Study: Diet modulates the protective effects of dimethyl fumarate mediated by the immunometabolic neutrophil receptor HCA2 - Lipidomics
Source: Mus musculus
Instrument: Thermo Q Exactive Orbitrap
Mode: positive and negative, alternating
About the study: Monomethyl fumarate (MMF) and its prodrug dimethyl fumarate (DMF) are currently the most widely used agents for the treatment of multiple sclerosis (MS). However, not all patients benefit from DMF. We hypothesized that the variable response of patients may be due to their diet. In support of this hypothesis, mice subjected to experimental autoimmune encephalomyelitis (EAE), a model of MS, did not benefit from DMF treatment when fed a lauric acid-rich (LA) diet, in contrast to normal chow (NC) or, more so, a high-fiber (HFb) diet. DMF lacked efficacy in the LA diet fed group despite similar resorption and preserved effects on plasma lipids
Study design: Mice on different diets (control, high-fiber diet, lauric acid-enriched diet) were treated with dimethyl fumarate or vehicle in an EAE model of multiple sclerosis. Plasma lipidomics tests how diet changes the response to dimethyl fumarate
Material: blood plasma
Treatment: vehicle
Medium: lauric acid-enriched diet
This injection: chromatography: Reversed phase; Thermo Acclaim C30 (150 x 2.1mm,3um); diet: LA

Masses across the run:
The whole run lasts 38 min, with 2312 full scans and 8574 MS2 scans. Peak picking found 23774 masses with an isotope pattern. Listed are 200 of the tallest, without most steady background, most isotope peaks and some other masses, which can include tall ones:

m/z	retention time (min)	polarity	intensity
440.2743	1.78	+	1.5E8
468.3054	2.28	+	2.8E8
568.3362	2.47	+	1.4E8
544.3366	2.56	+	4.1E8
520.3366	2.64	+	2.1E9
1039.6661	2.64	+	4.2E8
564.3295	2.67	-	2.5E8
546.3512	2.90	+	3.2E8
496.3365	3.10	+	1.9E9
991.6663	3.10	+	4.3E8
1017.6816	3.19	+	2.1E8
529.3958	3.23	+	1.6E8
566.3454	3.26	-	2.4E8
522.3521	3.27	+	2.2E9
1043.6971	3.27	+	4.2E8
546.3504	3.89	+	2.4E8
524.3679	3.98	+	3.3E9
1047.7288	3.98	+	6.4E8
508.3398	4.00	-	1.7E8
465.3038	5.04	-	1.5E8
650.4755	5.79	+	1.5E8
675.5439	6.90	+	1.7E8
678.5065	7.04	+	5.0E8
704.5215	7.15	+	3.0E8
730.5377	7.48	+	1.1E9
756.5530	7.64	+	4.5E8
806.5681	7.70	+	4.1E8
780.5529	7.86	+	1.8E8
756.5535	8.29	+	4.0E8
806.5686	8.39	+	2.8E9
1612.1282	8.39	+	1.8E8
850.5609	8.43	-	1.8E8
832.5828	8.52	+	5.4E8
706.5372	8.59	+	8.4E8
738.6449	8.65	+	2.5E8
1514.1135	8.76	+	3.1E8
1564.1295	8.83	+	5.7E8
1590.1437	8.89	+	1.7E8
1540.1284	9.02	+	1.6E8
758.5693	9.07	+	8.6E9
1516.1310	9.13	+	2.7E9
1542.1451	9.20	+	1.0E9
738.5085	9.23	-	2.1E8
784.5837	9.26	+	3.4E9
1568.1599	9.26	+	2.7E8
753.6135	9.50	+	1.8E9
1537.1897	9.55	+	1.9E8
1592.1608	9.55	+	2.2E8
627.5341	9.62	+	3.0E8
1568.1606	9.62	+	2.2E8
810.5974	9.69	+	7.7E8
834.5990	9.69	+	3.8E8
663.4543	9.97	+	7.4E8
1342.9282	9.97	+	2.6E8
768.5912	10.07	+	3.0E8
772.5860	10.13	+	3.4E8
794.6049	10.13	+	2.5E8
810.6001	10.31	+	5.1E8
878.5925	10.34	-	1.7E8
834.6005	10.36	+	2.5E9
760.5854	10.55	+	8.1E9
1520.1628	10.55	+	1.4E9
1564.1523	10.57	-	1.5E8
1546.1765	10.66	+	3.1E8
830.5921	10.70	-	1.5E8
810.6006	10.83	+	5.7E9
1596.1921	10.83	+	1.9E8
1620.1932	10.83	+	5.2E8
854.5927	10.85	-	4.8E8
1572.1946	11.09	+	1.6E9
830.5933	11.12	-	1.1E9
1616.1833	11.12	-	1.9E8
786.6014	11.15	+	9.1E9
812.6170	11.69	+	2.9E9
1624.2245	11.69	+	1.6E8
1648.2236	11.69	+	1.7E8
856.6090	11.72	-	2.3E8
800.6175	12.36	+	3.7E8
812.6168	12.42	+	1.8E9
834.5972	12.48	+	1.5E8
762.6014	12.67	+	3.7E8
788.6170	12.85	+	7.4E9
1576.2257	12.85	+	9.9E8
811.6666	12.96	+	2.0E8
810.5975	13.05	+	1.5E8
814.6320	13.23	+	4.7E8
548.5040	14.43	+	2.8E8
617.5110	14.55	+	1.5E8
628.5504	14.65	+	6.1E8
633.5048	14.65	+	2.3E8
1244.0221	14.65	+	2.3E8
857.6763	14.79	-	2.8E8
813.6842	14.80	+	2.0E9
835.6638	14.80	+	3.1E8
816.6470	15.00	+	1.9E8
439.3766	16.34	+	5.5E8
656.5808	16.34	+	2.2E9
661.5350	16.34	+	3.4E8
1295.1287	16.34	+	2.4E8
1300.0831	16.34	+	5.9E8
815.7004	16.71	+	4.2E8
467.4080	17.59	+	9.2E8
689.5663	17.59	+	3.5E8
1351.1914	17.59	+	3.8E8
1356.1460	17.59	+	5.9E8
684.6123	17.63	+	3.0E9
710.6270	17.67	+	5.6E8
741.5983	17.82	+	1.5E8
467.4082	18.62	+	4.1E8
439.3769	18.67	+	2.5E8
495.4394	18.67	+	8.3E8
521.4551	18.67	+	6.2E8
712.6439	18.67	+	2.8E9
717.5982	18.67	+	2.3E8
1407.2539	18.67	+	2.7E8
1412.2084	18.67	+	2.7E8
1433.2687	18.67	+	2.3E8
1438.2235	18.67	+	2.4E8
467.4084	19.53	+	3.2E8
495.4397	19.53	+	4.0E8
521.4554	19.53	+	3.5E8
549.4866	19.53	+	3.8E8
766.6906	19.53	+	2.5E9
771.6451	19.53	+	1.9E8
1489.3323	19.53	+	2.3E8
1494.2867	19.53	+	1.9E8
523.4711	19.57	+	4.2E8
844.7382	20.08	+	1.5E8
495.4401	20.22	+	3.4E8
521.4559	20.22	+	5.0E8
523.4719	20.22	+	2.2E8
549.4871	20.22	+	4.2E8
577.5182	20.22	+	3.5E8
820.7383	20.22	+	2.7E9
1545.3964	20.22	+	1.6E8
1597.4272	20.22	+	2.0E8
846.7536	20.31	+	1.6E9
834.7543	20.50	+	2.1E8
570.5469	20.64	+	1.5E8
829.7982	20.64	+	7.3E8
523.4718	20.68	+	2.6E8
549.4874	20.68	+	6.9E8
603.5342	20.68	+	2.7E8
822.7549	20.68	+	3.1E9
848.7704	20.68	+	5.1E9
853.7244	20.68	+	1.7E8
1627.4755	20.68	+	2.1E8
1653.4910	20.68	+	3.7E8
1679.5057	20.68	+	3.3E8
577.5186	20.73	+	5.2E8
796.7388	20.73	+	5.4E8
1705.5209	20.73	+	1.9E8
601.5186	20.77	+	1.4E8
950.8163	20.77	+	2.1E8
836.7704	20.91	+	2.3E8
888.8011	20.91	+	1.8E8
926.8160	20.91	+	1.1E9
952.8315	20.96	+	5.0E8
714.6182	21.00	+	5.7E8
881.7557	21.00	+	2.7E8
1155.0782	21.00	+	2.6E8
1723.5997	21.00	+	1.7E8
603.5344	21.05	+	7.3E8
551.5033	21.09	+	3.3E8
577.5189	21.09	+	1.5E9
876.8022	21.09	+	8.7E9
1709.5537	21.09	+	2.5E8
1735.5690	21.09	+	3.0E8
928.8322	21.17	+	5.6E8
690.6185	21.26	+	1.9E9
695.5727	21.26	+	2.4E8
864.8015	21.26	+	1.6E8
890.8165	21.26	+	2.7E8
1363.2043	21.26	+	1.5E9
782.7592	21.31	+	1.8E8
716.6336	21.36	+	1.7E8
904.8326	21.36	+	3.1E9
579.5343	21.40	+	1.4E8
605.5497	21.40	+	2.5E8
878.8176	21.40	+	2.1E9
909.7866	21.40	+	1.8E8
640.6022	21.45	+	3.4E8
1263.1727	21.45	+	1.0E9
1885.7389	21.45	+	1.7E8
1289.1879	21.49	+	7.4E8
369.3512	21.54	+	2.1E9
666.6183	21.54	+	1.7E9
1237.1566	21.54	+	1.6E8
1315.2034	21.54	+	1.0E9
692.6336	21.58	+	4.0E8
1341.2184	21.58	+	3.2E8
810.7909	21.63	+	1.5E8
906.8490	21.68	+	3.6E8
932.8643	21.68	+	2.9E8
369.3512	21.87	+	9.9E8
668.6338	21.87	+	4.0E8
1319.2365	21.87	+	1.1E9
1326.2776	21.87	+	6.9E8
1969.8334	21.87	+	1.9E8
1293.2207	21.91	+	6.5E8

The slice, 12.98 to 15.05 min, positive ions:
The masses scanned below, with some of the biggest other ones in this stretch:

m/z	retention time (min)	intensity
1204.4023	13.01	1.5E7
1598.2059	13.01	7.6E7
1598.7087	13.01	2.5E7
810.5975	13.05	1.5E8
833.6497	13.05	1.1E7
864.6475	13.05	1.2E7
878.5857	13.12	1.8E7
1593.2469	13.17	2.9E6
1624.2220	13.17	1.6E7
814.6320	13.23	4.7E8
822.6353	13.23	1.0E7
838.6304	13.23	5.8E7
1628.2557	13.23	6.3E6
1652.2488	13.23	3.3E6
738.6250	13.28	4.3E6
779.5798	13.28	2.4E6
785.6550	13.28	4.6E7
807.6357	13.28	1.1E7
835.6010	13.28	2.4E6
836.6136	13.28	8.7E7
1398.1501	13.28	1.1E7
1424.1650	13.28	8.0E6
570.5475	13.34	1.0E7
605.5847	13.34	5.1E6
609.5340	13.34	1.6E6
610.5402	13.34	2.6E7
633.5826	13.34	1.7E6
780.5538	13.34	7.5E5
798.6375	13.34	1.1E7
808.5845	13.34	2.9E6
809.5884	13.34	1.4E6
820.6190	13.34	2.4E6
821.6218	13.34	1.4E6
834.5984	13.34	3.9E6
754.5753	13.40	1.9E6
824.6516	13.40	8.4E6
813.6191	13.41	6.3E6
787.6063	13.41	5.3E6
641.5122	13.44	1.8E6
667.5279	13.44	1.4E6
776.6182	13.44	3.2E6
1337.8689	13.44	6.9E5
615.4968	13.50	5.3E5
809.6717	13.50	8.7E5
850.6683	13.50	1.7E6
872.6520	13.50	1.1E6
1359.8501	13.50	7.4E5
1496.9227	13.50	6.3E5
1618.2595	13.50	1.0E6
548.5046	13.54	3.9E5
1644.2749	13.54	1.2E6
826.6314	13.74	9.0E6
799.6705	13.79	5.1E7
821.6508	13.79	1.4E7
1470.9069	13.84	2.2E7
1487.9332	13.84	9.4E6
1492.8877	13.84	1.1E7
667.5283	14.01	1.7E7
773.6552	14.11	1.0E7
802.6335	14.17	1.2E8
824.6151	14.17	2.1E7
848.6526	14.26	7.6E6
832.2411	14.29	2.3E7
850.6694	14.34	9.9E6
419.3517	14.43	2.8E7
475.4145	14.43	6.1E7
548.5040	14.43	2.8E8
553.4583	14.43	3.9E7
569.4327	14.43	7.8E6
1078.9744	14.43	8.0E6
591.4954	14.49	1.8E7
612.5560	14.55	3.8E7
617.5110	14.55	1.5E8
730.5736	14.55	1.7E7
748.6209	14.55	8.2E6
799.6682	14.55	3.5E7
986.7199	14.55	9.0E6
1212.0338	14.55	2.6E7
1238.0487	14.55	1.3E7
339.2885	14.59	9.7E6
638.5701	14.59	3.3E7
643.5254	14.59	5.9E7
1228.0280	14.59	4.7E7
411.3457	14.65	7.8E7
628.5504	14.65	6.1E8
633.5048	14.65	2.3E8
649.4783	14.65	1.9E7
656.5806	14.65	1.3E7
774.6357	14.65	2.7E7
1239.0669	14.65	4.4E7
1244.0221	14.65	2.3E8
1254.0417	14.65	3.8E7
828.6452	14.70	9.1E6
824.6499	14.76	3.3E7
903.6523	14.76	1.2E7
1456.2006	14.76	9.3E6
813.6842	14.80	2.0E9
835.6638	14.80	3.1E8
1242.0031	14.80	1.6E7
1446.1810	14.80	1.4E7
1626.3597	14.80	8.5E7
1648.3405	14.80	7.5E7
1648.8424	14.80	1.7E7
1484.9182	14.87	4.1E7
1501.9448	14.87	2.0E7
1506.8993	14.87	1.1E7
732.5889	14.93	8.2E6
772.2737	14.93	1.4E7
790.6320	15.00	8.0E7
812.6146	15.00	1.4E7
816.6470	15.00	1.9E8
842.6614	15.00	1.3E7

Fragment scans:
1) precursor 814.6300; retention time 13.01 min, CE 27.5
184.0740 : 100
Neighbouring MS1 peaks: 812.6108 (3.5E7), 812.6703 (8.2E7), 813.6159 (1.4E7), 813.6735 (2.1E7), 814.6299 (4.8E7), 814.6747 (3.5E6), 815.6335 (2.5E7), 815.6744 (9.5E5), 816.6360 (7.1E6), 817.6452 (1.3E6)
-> [M+H]+ of PC 38:2, C46H88NO8P (rule-based lipid annotation).
Assigned peaks: m/z 184.0740 C5H15NO4P+

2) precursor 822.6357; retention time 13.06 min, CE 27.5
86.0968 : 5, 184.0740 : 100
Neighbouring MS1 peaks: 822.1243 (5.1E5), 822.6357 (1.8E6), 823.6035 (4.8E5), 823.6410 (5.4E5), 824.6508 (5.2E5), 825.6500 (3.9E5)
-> Ion C48H89NO7P+, likely [M+H]+ of C48H88NO7P; structure open. Likely class: Glycerophospholipids.
Assigned peaks: m/z 184.0740 C5H15NO4P+ | m/z 86.0968 C5H12N+

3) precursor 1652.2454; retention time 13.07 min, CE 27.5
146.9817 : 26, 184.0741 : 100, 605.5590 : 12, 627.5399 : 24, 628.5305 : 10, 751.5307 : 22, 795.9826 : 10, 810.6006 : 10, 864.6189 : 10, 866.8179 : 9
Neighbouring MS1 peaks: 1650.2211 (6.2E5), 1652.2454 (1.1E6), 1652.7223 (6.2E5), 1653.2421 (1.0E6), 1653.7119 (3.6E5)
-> Ion formula probably C94H177N2O16P2+.
Assigned peaks: m/z 184.0741 C5H15NO4P+

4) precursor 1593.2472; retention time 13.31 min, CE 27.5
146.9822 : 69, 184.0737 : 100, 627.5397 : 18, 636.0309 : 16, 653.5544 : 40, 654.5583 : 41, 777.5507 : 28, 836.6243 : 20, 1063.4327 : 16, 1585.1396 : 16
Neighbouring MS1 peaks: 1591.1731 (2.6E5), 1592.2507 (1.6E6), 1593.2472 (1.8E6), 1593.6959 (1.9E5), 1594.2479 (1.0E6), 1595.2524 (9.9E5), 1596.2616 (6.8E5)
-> Ion formula probably C88H176N3O16P2+. Another ion of the same compound would help confirm this. Some main peaks are unassigned, so the spectrum may be mixed.

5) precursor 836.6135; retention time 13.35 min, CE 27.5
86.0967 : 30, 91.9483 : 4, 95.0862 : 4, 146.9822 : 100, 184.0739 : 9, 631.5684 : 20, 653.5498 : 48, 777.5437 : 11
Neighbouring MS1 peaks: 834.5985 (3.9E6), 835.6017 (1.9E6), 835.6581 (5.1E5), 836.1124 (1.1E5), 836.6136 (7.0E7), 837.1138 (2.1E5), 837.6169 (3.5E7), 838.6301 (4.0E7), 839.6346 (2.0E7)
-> This mass peaks at the same time as that of scan 1, and the two masses fit one molecule, C46H88NO8P, as [M+H]+ there and [M+Na]+ here. So this ion is probably C46H88NNaO8P+.
Assigned peaks: m/z 777.5437 C43H79NaO8P+ (C3H9N lost) | m/z 146.9822 C2H5NaO4P+ | m/z 95.0862 C7H11+ | m/z 86.0967 C5H12N+

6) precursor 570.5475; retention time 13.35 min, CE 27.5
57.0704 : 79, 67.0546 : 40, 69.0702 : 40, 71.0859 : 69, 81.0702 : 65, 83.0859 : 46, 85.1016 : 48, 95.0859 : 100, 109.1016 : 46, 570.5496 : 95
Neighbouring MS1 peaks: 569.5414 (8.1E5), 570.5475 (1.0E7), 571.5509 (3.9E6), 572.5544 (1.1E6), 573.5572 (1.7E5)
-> Tentative formulas, best first: C35H72NO4+, score 0.73. Assuming C35H72NO4+: fragments: 109.1016 C8H13+, 95.0859 C7H11+, 85.1016 C6H13+, 83.0859 C6H11+, 81.0702 C6H9+, 71.0859 C5H11+, 69.0702 C5H9+, 67.0546 C5H7+, 57.0704 C4H9+. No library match.

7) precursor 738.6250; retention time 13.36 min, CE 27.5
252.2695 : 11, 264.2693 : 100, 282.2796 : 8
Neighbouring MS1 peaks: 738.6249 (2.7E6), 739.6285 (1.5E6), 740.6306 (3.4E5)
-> A weak lead: HexCer 38:1;O2, C44H85NO8, [M+H-H2O]+.
Assigned peaks: m/z 282.2796 C18H36NO+ | m/z 264.2693 C18H34N+ | m/z 252.2695 C17H34N+

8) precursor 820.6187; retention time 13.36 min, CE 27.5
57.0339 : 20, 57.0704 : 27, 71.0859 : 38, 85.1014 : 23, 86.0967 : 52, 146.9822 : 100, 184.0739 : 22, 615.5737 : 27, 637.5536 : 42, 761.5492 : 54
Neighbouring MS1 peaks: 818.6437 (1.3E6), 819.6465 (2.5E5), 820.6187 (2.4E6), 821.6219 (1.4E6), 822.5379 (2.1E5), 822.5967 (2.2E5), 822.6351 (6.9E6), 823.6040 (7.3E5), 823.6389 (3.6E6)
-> Ion formula probably C48H87NO7P+. Likely class: Glycerophospholipids. This scan alone may not settle the call.
Assigned peaks: m/z 761.5492 C45H78O7P+ (C3H9N lost) | m/z 615.5737 C41H75O3+ | m/z 184.0739 C5H15NO4P+ | m/z 86.0967 C5H12N+ | m/z 85.1014 C6H13+ | m/z 71.0859 C5H11+ | m/z 57.0704 C4H9+ | m/z 57.0339 C3H5O+

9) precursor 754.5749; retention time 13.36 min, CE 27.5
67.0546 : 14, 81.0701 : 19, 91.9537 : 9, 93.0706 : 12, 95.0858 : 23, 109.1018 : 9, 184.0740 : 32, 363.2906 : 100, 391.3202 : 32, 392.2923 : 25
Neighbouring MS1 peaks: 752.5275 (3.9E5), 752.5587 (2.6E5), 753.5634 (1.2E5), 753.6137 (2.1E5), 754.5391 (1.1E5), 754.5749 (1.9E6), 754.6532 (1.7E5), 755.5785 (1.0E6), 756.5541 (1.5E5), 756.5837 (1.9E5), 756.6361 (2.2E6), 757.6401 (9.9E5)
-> The ion is C43H81NO7P+. Likely class: Glycerophospholipids.
Assigned peaks: m/z 392.2923 C20H43NO4P+ | m/z 391.3202 C25H43O3+ | m/z 363.2906 C23H39O3+ | m/z 184.0740 C5H15NO4P+ | m/z 109.1018 C8H13+ | m/z 95.0858 C7H11+ | m/z 93.0706 C7H9+ | m/z 81.0701 C6H9+ | m/z 67.0546 C5H7+

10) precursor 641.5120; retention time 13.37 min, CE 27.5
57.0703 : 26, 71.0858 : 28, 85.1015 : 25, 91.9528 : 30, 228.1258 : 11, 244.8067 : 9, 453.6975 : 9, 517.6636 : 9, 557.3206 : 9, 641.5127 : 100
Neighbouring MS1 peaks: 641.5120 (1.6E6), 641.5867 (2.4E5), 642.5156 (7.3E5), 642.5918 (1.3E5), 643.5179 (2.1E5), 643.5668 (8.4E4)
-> Low-mass fragments fit 85.1015 C6H13+, 71.0858 C5H11+, 57.0703 C4H9+. No formula scored well. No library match.

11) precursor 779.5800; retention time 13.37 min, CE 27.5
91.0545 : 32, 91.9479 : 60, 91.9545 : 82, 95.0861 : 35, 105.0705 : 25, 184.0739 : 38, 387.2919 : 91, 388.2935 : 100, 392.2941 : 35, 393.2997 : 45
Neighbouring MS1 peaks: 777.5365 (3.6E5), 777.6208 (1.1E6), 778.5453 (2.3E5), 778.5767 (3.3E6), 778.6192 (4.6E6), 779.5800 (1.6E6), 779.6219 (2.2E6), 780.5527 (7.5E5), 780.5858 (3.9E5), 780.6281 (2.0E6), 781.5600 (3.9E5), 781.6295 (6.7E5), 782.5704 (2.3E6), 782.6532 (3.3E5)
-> Ion formula probably C45H81NO7P+. The selected precursor is its M+1 isotope peak. The spectrum may be mixed.

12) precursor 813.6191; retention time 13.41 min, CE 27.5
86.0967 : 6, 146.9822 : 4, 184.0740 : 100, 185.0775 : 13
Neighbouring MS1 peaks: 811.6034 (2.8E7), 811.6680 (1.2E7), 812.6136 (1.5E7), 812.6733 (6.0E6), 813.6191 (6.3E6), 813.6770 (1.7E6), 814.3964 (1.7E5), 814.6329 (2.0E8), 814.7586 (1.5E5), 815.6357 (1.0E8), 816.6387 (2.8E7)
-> [M+H]+ of PC 38:3, C46H86NO8P. The selected precursor is its M+1 isotope peak.

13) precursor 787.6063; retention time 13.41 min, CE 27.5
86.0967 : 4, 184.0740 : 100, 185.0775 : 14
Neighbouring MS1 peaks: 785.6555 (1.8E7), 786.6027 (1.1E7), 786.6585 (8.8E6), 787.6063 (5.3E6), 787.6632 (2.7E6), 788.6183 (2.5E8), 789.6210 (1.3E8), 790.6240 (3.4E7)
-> The ion is C44H85NO8P+. Likely class: Glycerophospholipids. The selected precursor is its M+1 isotope peak.

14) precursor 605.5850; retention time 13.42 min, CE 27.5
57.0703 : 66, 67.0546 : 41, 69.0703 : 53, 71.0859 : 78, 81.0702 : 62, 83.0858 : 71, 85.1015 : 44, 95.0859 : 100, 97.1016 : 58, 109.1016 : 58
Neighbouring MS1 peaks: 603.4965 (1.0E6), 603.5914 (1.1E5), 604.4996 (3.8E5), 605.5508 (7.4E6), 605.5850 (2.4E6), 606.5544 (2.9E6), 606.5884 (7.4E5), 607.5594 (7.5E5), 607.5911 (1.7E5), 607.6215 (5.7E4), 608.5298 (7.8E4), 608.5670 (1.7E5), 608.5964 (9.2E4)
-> Tentative formulas, best first: C40H77O3+, score 0.78. Top candidate: [M+H]+ of C40H76O3. Assuming C40H77O3+: fragments: 109.1016 C8H13+, 97.1016 C7H13+, 95.0859 C7H11+, 85.1015 C6H13+, 83.0858 C6H11+, 81.0702 C6H9+, 71.0859 C5H11+, 69.0703 C5H9+, 67.0546 C5H7+, 57.0703 C4H9+. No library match. The spectrum may be mixed.

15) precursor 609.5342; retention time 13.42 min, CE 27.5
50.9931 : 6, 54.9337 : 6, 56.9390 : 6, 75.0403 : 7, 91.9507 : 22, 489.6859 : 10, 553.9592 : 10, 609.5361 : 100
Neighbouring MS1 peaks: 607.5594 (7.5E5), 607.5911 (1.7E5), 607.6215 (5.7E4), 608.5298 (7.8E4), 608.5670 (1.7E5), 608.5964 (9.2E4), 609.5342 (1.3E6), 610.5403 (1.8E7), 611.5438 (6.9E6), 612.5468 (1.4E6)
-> Likely inorganic or metal-containing ion.

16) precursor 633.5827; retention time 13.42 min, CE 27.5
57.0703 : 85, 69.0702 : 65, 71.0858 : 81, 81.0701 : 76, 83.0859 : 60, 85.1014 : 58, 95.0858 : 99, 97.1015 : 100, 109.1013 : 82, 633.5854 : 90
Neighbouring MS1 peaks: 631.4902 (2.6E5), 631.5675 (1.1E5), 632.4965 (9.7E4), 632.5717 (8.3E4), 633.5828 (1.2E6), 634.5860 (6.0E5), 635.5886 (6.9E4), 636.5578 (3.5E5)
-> Ion formula probably C41H77O4+. Likely class: Glycerolipids.
Assigned peaks: m/z 633.5854 precursor | m/z 109.1013 C8H13+ | m/z 97.1015 C7H13+ | m/z 95.0858 C7H11+ | m/z 85.1014 C6H13+ | m/z 83.0859 C6H11+ | m/z 81.0701 C6H9+ | m/z 71.0858 C5H11+ | m/z 69.0702 C5H9+ | m/z 57.0703 C4H9+

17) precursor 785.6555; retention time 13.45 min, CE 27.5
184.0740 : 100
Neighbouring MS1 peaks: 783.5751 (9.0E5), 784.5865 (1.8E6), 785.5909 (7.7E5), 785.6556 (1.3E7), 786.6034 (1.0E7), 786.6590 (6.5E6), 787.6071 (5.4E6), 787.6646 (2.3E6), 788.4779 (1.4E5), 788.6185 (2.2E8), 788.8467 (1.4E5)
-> Ion C45H90N2O6P+, likely [M+H]+ of C45H89N2O6P; structure open. Likely class: Sphingolipids.
Assigned peaks: m/z 184.0740 C5H15NO4P+

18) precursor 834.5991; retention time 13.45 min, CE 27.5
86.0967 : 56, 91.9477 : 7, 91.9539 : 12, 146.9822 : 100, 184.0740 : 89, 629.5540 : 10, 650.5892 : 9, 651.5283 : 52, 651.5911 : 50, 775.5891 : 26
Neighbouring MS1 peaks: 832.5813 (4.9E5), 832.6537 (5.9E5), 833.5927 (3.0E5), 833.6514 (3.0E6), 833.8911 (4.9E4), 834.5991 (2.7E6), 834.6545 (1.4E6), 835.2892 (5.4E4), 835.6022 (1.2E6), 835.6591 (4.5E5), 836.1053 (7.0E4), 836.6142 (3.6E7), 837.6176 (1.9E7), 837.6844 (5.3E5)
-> Ion formula probably C46H86NNaO8P+. Likely class: Glycerophospholipids.
Assigned peaks: m/z 146.9822 C2H5NaO4P+ | m/z 86.0967 C5H12N+

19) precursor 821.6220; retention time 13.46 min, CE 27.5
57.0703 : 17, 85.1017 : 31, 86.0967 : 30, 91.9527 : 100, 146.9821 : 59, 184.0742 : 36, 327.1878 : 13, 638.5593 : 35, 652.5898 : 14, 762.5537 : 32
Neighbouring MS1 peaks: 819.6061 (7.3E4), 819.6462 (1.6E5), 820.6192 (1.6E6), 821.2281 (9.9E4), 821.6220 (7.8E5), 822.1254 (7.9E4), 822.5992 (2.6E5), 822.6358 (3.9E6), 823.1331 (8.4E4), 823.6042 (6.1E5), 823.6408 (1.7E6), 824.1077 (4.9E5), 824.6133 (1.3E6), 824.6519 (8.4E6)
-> Ion formula probably C48H87NO7P+. The selected precursor is its M+1 isotope peak.

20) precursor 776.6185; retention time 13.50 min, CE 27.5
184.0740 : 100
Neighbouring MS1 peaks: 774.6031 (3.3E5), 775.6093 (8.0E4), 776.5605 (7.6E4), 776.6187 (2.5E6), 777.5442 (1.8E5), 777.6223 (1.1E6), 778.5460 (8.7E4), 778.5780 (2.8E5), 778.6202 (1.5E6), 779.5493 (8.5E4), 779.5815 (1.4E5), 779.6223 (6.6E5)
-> Ion C43H87NO8P+, likely [M+H]+ of C43H86NO8P; structure open. This scan alone may not settle the call.
Assigned peaks: m/z 184.0740 C5H15NO4P+

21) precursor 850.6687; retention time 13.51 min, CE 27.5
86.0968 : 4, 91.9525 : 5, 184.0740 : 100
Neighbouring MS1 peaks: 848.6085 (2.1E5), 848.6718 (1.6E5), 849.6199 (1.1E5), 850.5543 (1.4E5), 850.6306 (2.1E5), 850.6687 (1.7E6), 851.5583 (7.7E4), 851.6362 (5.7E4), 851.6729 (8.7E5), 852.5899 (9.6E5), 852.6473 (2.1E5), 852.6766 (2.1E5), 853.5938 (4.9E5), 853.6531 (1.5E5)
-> Probably PC O-42:5, C50H92NO7P, as [M+H]+.
Assigned peaks: m/z 184.0740 C5H15NO4P+ | m/z 86.0968 C5H12N+

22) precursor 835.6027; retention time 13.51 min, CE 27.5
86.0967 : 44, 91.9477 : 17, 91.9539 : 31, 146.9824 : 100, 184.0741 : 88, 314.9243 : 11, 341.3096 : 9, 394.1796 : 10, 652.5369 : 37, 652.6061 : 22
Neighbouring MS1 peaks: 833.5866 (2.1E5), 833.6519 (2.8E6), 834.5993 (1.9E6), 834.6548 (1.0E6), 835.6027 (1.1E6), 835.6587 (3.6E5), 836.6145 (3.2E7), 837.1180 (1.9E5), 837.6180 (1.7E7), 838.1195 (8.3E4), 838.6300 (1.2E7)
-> Ion formula probably C48H85NO8P+. The selected precursor is its M+1 isotope peak.

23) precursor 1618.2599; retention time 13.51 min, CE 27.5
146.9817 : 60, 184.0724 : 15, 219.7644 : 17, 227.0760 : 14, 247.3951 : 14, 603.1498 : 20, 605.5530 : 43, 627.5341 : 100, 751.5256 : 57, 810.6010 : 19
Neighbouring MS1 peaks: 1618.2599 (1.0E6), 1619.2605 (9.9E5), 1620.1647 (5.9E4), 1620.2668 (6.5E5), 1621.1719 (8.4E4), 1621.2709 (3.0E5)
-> Ion formula probably C92H176N2NaO14P2+. Another ion of the same compound would help confirm this. Some main peaks are unassigned, so the spectrum may be mixed.

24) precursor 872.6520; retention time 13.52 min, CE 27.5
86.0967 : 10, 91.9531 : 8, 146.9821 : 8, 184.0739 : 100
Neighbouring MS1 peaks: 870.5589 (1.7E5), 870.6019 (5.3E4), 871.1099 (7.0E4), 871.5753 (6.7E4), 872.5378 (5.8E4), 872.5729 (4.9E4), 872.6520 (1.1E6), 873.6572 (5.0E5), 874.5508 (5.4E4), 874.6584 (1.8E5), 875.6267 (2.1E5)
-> Comes out with scan 21, and together they fit one molecule, C50H92NO7P, as [M+H]+ there and [M+Na]+ here. Without that clue: Probably PC O-44:8, C52H90NO7P, as [M+H]+. This scan alone may not settle the call.
Assigned peaks: m/z 184.0739 C5H15NO4P+ | m/z 86.0967 C5H12N+

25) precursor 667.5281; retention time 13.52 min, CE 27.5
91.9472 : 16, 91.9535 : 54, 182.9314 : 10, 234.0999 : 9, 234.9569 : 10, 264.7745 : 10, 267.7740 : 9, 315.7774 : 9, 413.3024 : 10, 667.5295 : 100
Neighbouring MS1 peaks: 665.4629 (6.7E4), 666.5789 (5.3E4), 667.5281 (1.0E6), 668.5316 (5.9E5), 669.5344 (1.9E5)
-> Likely inorganic or metal-containing ion.

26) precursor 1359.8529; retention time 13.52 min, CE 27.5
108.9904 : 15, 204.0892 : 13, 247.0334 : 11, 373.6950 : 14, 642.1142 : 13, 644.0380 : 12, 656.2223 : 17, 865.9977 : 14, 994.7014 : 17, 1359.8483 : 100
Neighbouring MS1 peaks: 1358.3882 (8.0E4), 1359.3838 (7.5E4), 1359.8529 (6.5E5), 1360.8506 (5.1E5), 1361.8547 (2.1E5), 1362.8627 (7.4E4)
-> Ion formula probably C68H124N2NaO23+. Another ion of the same compound would help confirm this.

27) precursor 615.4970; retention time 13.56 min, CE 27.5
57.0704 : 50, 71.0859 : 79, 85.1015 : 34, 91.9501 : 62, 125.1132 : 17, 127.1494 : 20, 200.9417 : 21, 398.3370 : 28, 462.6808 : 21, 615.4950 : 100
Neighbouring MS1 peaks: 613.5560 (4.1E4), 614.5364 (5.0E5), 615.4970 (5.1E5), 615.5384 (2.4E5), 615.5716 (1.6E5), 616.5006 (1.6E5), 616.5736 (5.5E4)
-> Low-mass fragments fit 127.1494 C9H19+, 85.1015 C6H13+, 71.0859 C5H11+, 57.0704 C4H9+. No formula scored well. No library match.

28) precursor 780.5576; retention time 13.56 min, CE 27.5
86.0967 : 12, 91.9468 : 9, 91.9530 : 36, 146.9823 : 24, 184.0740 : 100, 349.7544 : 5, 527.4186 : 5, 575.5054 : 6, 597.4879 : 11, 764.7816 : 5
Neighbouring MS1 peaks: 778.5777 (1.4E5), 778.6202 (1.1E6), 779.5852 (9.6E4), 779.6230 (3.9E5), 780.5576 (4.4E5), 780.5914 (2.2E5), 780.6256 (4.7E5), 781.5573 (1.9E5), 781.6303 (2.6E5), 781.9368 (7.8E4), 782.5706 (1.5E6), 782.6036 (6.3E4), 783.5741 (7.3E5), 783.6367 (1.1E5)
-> Ion C44H79NO8P+, likely [M+H]+ of C44H78NO8P; structure open. Likely class: Glycerophospholipids. This scan alone may not settle the call. The spectrum may be mixed.
Assigned peaks: m/z 575.5054 C37H67O4+ | m/z 184.0740 C5H15NO4P+ | m/z 86.0967 C5H12N+

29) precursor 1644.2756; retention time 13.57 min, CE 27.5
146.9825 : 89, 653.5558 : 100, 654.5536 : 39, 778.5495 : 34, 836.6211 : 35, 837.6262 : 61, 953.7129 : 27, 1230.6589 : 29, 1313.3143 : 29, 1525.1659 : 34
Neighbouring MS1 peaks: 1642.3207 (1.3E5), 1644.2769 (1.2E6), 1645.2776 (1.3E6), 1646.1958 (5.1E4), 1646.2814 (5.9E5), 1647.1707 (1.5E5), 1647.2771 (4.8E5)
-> Ion formula probably C96H177N2O14P2+. Another ion of the same compound would help confirm this. Some main peaks are unassigned, so the spectrum may be mixed.

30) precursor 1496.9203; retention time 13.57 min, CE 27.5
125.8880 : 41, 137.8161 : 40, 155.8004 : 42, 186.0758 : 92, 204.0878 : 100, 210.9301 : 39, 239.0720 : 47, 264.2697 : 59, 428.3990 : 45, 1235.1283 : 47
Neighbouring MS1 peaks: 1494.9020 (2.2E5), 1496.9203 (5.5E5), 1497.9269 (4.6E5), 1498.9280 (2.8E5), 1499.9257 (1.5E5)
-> Ion formula probably C74H134N3O27+.
Assigned peaks: m/z 264.2697 C18H34N+ | m/z 239.0720 C15H11O3+ | m/z 204.0878 C8H14NO5+ | m/z 186.0758 C8H12NO4+

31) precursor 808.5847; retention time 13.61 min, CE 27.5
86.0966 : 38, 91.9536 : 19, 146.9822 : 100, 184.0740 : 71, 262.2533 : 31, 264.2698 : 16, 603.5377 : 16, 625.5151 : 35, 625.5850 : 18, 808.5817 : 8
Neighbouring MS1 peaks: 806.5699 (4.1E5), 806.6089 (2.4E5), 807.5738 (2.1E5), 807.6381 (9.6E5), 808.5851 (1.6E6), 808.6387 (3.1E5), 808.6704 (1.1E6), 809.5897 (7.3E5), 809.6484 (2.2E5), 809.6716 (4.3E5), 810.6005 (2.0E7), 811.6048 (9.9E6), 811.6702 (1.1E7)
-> Low-mass fragments fit 86.0966 C5H12N+. No formula scored well. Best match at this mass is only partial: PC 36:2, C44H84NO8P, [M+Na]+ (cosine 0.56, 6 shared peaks). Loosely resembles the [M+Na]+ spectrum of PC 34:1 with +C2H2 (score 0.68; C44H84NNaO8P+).

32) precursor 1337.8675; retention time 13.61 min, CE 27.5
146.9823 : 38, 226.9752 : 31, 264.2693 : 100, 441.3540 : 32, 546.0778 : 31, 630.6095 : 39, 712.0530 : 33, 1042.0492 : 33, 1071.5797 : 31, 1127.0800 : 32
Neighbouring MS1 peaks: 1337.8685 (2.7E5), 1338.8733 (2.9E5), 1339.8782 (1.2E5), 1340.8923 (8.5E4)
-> Ion formula probably C68H125N2O23+. This scan alone may not settle the call. Some main peaks are unassigned, so the spectrum may be mixed.

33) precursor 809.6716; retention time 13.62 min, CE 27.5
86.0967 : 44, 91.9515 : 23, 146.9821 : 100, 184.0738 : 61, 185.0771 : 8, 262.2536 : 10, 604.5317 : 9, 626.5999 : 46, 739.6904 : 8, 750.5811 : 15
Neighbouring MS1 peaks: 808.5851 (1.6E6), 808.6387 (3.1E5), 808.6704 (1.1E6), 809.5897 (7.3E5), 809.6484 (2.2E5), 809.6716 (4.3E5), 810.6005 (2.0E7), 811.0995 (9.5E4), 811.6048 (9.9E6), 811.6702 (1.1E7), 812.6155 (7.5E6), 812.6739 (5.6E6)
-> Low-mass fragments fit 86.0967 C5H12N+. No formula scored well. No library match. The spectrum may be mixed.

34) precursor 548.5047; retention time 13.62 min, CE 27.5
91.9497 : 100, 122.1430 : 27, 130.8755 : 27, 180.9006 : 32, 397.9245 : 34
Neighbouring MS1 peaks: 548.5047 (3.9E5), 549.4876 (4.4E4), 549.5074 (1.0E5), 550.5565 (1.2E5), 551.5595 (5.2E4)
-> Likely inorganic or metal-containing ion.

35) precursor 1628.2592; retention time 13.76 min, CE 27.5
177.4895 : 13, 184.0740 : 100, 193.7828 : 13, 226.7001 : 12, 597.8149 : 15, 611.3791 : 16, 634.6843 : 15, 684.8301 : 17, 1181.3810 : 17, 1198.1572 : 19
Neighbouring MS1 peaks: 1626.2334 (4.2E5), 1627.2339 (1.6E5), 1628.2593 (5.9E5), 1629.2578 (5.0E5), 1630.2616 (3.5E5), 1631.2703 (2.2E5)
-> This mass peaks at the same time as that of scan 1, and the two masses fit one molecule, C46H88NO8P, as [M+H]+ there and [2M+H]+ here. Probably PC 38:2, C46H88NO8P, as [2M+H]+. Another ion of the same compound would help confirm this.
Assigned peaks: m/z 184.0740 C5H15NO4P+

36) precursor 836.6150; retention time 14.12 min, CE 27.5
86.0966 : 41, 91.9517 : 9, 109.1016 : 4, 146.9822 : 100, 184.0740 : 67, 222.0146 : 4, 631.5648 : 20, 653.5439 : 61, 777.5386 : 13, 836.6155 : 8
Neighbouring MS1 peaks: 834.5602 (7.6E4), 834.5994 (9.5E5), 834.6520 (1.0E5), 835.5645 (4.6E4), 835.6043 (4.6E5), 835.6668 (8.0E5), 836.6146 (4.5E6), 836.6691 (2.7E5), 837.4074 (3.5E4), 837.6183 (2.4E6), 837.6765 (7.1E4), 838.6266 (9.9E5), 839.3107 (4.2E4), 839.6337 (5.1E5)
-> This mass peaks at the same time as that of scan 1, and together they fit one molecule, C46H88NO8P, as [M+H]+ there and [M+Na]+ here. That would make the ion C46H88NNaO8P+.
Assigned peaks: m/z 836.6155 precursor | m/z 777.5386 C43H79NaO8P+ (C3H9N lost) | m/z 222.0146 C4H10NNaO6P+ | m/z 146.9822 C2H5NaO4P+ | m/z 109.1016 C8H13+ | m/z 86.0966 C5H12N+

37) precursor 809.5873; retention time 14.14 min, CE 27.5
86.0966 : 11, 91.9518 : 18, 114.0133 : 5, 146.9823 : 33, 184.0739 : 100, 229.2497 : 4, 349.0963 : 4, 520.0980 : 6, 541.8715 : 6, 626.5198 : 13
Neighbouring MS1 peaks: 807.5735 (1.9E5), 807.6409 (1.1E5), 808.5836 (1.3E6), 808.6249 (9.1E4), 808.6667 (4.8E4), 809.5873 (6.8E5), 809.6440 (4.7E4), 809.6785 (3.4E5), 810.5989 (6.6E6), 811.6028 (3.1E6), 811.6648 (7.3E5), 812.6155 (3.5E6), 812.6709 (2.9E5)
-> Ion formula probably C46H83NO8P+. The selected precursor is its M+1 isotope peak.

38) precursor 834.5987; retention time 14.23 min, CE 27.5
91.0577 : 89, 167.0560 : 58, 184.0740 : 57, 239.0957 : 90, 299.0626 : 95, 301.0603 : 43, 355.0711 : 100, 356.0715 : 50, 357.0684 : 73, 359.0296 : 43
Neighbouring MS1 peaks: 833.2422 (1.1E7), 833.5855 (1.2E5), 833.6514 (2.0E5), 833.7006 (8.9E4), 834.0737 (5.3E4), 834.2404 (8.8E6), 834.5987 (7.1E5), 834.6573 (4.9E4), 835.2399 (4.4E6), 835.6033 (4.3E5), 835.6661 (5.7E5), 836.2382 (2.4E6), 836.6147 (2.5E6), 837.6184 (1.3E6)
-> Ion formula probably C48H85NO8P+. The spectrum may be mixed.

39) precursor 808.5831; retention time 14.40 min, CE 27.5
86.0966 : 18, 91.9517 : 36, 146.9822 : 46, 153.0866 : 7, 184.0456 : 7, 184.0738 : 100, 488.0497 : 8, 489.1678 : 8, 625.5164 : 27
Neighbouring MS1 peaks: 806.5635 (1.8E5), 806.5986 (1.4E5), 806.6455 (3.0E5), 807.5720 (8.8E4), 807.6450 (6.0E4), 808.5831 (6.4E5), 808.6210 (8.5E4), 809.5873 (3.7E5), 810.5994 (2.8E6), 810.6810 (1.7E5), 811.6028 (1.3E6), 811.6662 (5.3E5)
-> The ion is C46H83NO8P+. Likely class: Glycerophospholipids. This scan alone may not settle the call.
Assigned peaks: m/z 184.0738 C5H15NO4P+ | m/z 86.0966 C5H12N+

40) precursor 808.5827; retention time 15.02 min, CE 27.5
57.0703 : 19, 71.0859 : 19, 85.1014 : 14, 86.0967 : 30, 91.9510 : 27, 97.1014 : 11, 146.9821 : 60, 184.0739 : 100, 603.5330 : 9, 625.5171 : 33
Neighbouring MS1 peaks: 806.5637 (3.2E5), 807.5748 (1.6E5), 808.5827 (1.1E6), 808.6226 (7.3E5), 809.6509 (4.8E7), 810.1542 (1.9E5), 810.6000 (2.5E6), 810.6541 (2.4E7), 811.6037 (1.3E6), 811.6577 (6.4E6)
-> Ion formula probably C44H84NNaO8P+. This scan alone may not settle the call.
Assigned peaks: m/z 146.9821 C2H5NaO4P+ | m/z 97.1014 C7H13+ | m/z 86.0967 C5H12N+ | m/z 85.1014 C6H13+ | m/z 71.0859 C5H11+ | m/z 57.0703 C4H9+

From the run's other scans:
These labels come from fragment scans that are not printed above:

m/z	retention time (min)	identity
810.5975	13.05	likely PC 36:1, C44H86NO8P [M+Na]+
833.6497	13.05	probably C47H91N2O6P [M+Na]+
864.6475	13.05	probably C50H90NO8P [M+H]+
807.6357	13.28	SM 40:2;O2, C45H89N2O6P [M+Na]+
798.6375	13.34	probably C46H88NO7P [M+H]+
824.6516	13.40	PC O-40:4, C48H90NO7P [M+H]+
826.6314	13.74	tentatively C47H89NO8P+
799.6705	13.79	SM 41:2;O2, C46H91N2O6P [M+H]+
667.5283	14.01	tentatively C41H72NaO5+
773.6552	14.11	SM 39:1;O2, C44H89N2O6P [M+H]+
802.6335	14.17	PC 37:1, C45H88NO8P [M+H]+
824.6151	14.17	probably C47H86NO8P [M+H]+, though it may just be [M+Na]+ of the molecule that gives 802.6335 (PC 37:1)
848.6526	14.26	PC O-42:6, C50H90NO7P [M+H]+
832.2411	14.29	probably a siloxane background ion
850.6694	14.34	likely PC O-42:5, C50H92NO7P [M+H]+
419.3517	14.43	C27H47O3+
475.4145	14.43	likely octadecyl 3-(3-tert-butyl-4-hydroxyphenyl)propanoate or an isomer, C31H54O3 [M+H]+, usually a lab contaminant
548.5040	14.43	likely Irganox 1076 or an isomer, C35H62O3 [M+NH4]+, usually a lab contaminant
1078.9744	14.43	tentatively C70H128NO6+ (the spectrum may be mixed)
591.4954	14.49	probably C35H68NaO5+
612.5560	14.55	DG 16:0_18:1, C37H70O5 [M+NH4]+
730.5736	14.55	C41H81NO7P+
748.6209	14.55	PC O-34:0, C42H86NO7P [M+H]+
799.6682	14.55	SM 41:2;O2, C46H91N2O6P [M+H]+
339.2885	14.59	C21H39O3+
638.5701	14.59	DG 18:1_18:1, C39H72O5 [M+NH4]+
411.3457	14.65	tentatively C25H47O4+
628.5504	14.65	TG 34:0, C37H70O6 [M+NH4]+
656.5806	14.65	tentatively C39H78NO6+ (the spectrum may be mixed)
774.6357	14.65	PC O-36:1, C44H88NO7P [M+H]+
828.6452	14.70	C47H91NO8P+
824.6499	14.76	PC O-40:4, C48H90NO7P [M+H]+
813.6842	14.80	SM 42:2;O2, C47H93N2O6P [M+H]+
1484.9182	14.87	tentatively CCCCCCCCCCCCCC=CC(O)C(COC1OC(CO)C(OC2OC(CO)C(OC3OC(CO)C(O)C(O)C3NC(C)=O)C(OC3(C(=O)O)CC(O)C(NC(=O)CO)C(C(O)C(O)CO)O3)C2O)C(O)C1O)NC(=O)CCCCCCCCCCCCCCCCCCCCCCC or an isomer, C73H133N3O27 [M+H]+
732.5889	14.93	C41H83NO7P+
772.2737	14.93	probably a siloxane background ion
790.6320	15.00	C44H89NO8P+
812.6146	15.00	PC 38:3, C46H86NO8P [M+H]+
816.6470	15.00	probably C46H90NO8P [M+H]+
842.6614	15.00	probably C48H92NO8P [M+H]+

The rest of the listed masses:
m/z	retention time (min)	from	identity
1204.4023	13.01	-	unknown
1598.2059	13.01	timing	probably [2M+Na]+ of the molecule that gives 810.5975 (likely PC 36:1)
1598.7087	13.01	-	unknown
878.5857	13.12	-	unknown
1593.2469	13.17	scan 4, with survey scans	probably an isotope peak of 1592.2456, and not the ion that its scan alone suggests
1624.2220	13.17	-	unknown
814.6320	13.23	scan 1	PC 38:2, C46H88NO8P [M+H]+
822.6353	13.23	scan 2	probably C48H88NO7P [M+H]+
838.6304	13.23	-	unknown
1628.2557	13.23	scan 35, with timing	probably [2M+H]+ of the molecule that gives 814.6320 (PC 38:2)
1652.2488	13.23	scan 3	tentatively C94H177N2O16P2+
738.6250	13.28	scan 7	tentatively HexCer 38:1;O2, C44H85NO8 [M+H-H2O]+
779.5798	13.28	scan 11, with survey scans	probably an isotope peak of 778.5767
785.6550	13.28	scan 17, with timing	probably [M+H]+ of the molecule that gives 807.6357 (SM 40:2;O2)
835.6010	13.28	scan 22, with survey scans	probably an isotope peak of 834.5984
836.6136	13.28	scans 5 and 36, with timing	probably [M+Na]+ of the molecule that gives 814.6320 (PC 38:2)
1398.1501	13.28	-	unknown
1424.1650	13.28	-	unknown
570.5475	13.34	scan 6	unknown
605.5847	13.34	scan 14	unknown
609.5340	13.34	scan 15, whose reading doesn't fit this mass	unknown
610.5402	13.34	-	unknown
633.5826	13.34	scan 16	tentatively C41H77O4+
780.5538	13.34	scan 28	probably C44H78NO8P [M+H]+ (the spectrum may be mixed)
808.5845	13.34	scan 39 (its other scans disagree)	probably C46H83NO8P+
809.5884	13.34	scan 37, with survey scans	probably an isotope peak of 808.5845
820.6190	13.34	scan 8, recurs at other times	tentatively C48H87NO7P+ (perhaps background, or a peak's tail)
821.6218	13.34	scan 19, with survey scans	probably an isotope peak of 820.6190
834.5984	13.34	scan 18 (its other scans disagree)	tentatively C46H86NNaO8P+
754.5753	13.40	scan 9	C43H81NO7P+
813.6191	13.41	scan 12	perhaps an isotope peak of C46H87NO8P+
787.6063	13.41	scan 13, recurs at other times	perhaps an isotope peak of C44H85NO8P+ (perhaps background, or a peak's tail)
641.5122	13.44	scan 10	unknown
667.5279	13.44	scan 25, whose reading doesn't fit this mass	unknown
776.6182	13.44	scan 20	probably C43H86NO8P [M+H]+
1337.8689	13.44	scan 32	tentatively C68H125N2O23+ (the spectrum may be mixed)
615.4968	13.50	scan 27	unknown
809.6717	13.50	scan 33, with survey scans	probably an isotope peak of 808.6691
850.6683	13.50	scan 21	likely PC O-42:5, C50H92NO7P [M+H]+
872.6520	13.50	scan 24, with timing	likely PC O-44:8, C52H90NO7P [M+H]+, though it may just be [M+Na]+ of the molecule that gives 850.6683 (likely PC O-42:5)
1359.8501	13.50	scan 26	tentatively C68H124N2NaO23+
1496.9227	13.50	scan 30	tentatively C74H134N3O27+
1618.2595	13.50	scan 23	tentatively C92H176N2NaO14P2+ (the spectrum may be mixed)
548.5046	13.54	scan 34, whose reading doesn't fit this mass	unknown
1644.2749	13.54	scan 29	tentatively C96H177N2O14P2+ (the spectrum may be mixed)
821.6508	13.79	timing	probably [M+Na]+ of the molecule that gives 799.6705 (SM 41:2;O2)
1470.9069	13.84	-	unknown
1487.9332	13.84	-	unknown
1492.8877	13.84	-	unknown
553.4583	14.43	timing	probably [M+Na]+ of the molecule that gives 548.5040 (likely Irganox 1076 or an isomer), usually a lab contaminant
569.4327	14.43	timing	probably [M+K]+ of the molecule that gives 548.5040 (likely Irganox 1076 or an isomer), usually a lab contaminant
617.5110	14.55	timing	probably [M+Na]+ of the molecule that gives 612.5560 (DG 16:0_18:1)
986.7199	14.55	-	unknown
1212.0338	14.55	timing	probably [2M+Na]+ of the molecule that gives 612.5560 (DG 16:0_18:1)
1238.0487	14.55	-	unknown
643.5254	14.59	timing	probably [M+Na]+ of the molecule that gives 638.5701 (DG 18:1_18:1)
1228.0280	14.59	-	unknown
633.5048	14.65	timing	probably [M+Na]+ of the molecule that gives 628.5504 (TG 34:0)
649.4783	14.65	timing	probably [M+K]+ of the molecule that gives 628.5504 (TG 34:0)
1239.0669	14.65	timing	probably [2M+NH4]+ of the molecule that gives 628.5504 (TG 34:0)
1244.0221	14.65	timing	probably [2M+Na]+ of the molecule that gives 628.5504 (TG 34:0)
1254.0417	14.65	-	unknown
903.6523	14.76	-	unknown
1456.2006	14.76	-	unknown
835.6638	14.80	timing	probably [M+Na]+ of the molecule that gives 813.6842 (SM 42:2;O2)
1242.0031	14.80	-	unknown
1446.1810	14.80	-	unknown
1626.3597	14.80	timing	probably [2M+H]+ of the molecule that gives 813.6842 (SM 42:2;O2)
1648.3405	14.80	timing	probably [2M+Na]+ of the molecule that gives 813.6842 (SM 42:2;O2)
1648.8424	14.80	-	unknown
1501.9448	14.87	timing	probably [M+NH4]+ of the molecule that gives 1484.9182 (C73H133N3O27)
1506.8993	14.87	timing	probably [M+Na]+ of the molecule that gives 1484.9182 (C73H133N3O27)

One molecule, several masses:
- At 13.05 min, 2 masses probably come from one molecule, likely PC 36:1 (C44H86NO8P): 810.5975 [M+Na]+ and 1598.2059 [2M+Na]+.
- At 13.23 min, 3 masses probably come from one molecule, PC 38:2 (C46H88NO8P): 814.6320 [M+H]+, 836.6136 [M+Na]+ and 1628.2557 [2M+H]+.
- At 13.28 min, 2 masses probably come from one molecule, SM 40:2;O2 (C45H89N2O6P): 807.6357 [M+Na]+ and 785.6550 [M+H]+.
- At 13.79 min, 2 masses probably come from one molecule, SM 41:2;O2 (C46H91N2O6P): 799.6705 [M+H]+ and 821.6508 [M+Na]+.
- At 14.43 min, 3 masses probably come from one molecule, likely Irganox 1076 or an isomer (C35H62O3), usually a lab contaminant: 548.5040 [M+NH4]+, 553.4583 [M+Na]+ and 569.4327 [M+K]+.
- At 14.55 min, 3 masses probably come from one molecule, DG 16:0_18:1 (C37H70O5): 612.5560 [M+NH4]+, 617.5110 [M+Na]+ and 1212.0338 [2M+Na]+.
- At 14.59 min, 2 masses probably come from one molecule, DG 18:1_18:1 (C39H72O5): 638.5701 [M+NH4]+ and 643.5254 [M+Na]+.
- At 14.65 min, 5 masses probably come from one molecule, TG 34:0 (C37H70O6): 628.5504 [M+NH4]+, 633.5048 [M+Na]+, 649.4783 [M+K]+, 1244.0221 [2M+Na]+ and 1239.0669 [2M+NH4]+.
- At 14.80 min, 4 masses probably come from one molecule, SM 42:2;O2 (C47H93N2O6P): 813.6842 [M+H]+, 835.6638 [M+Na]+, 1626.3597 [2M+H]+ and 1648.3405 [2M+Na]+.
- At 14.87 min, 3 masses probably come from one molecule, tentatively CCCCCCCCCCCCCC=CC(O)C(COC1OC(CO)C(OC2OC(CO)C(OC3OC(CO)C(O)C(O)C3NC(C)=O)C(OC3(C(=O)O)CC(O)C(NC(=O)CO)C(C(O)C(O)CO)O3)C2O)C(O)C1O)NC(=O)CCCCCCCCCCCCCCCCCCCCCCC or an isomer (C73H133N3O27): 1484.9182 [M+H]+, 1506.8993 [M+Na]+ and 1501.9448 [M+NH4]+.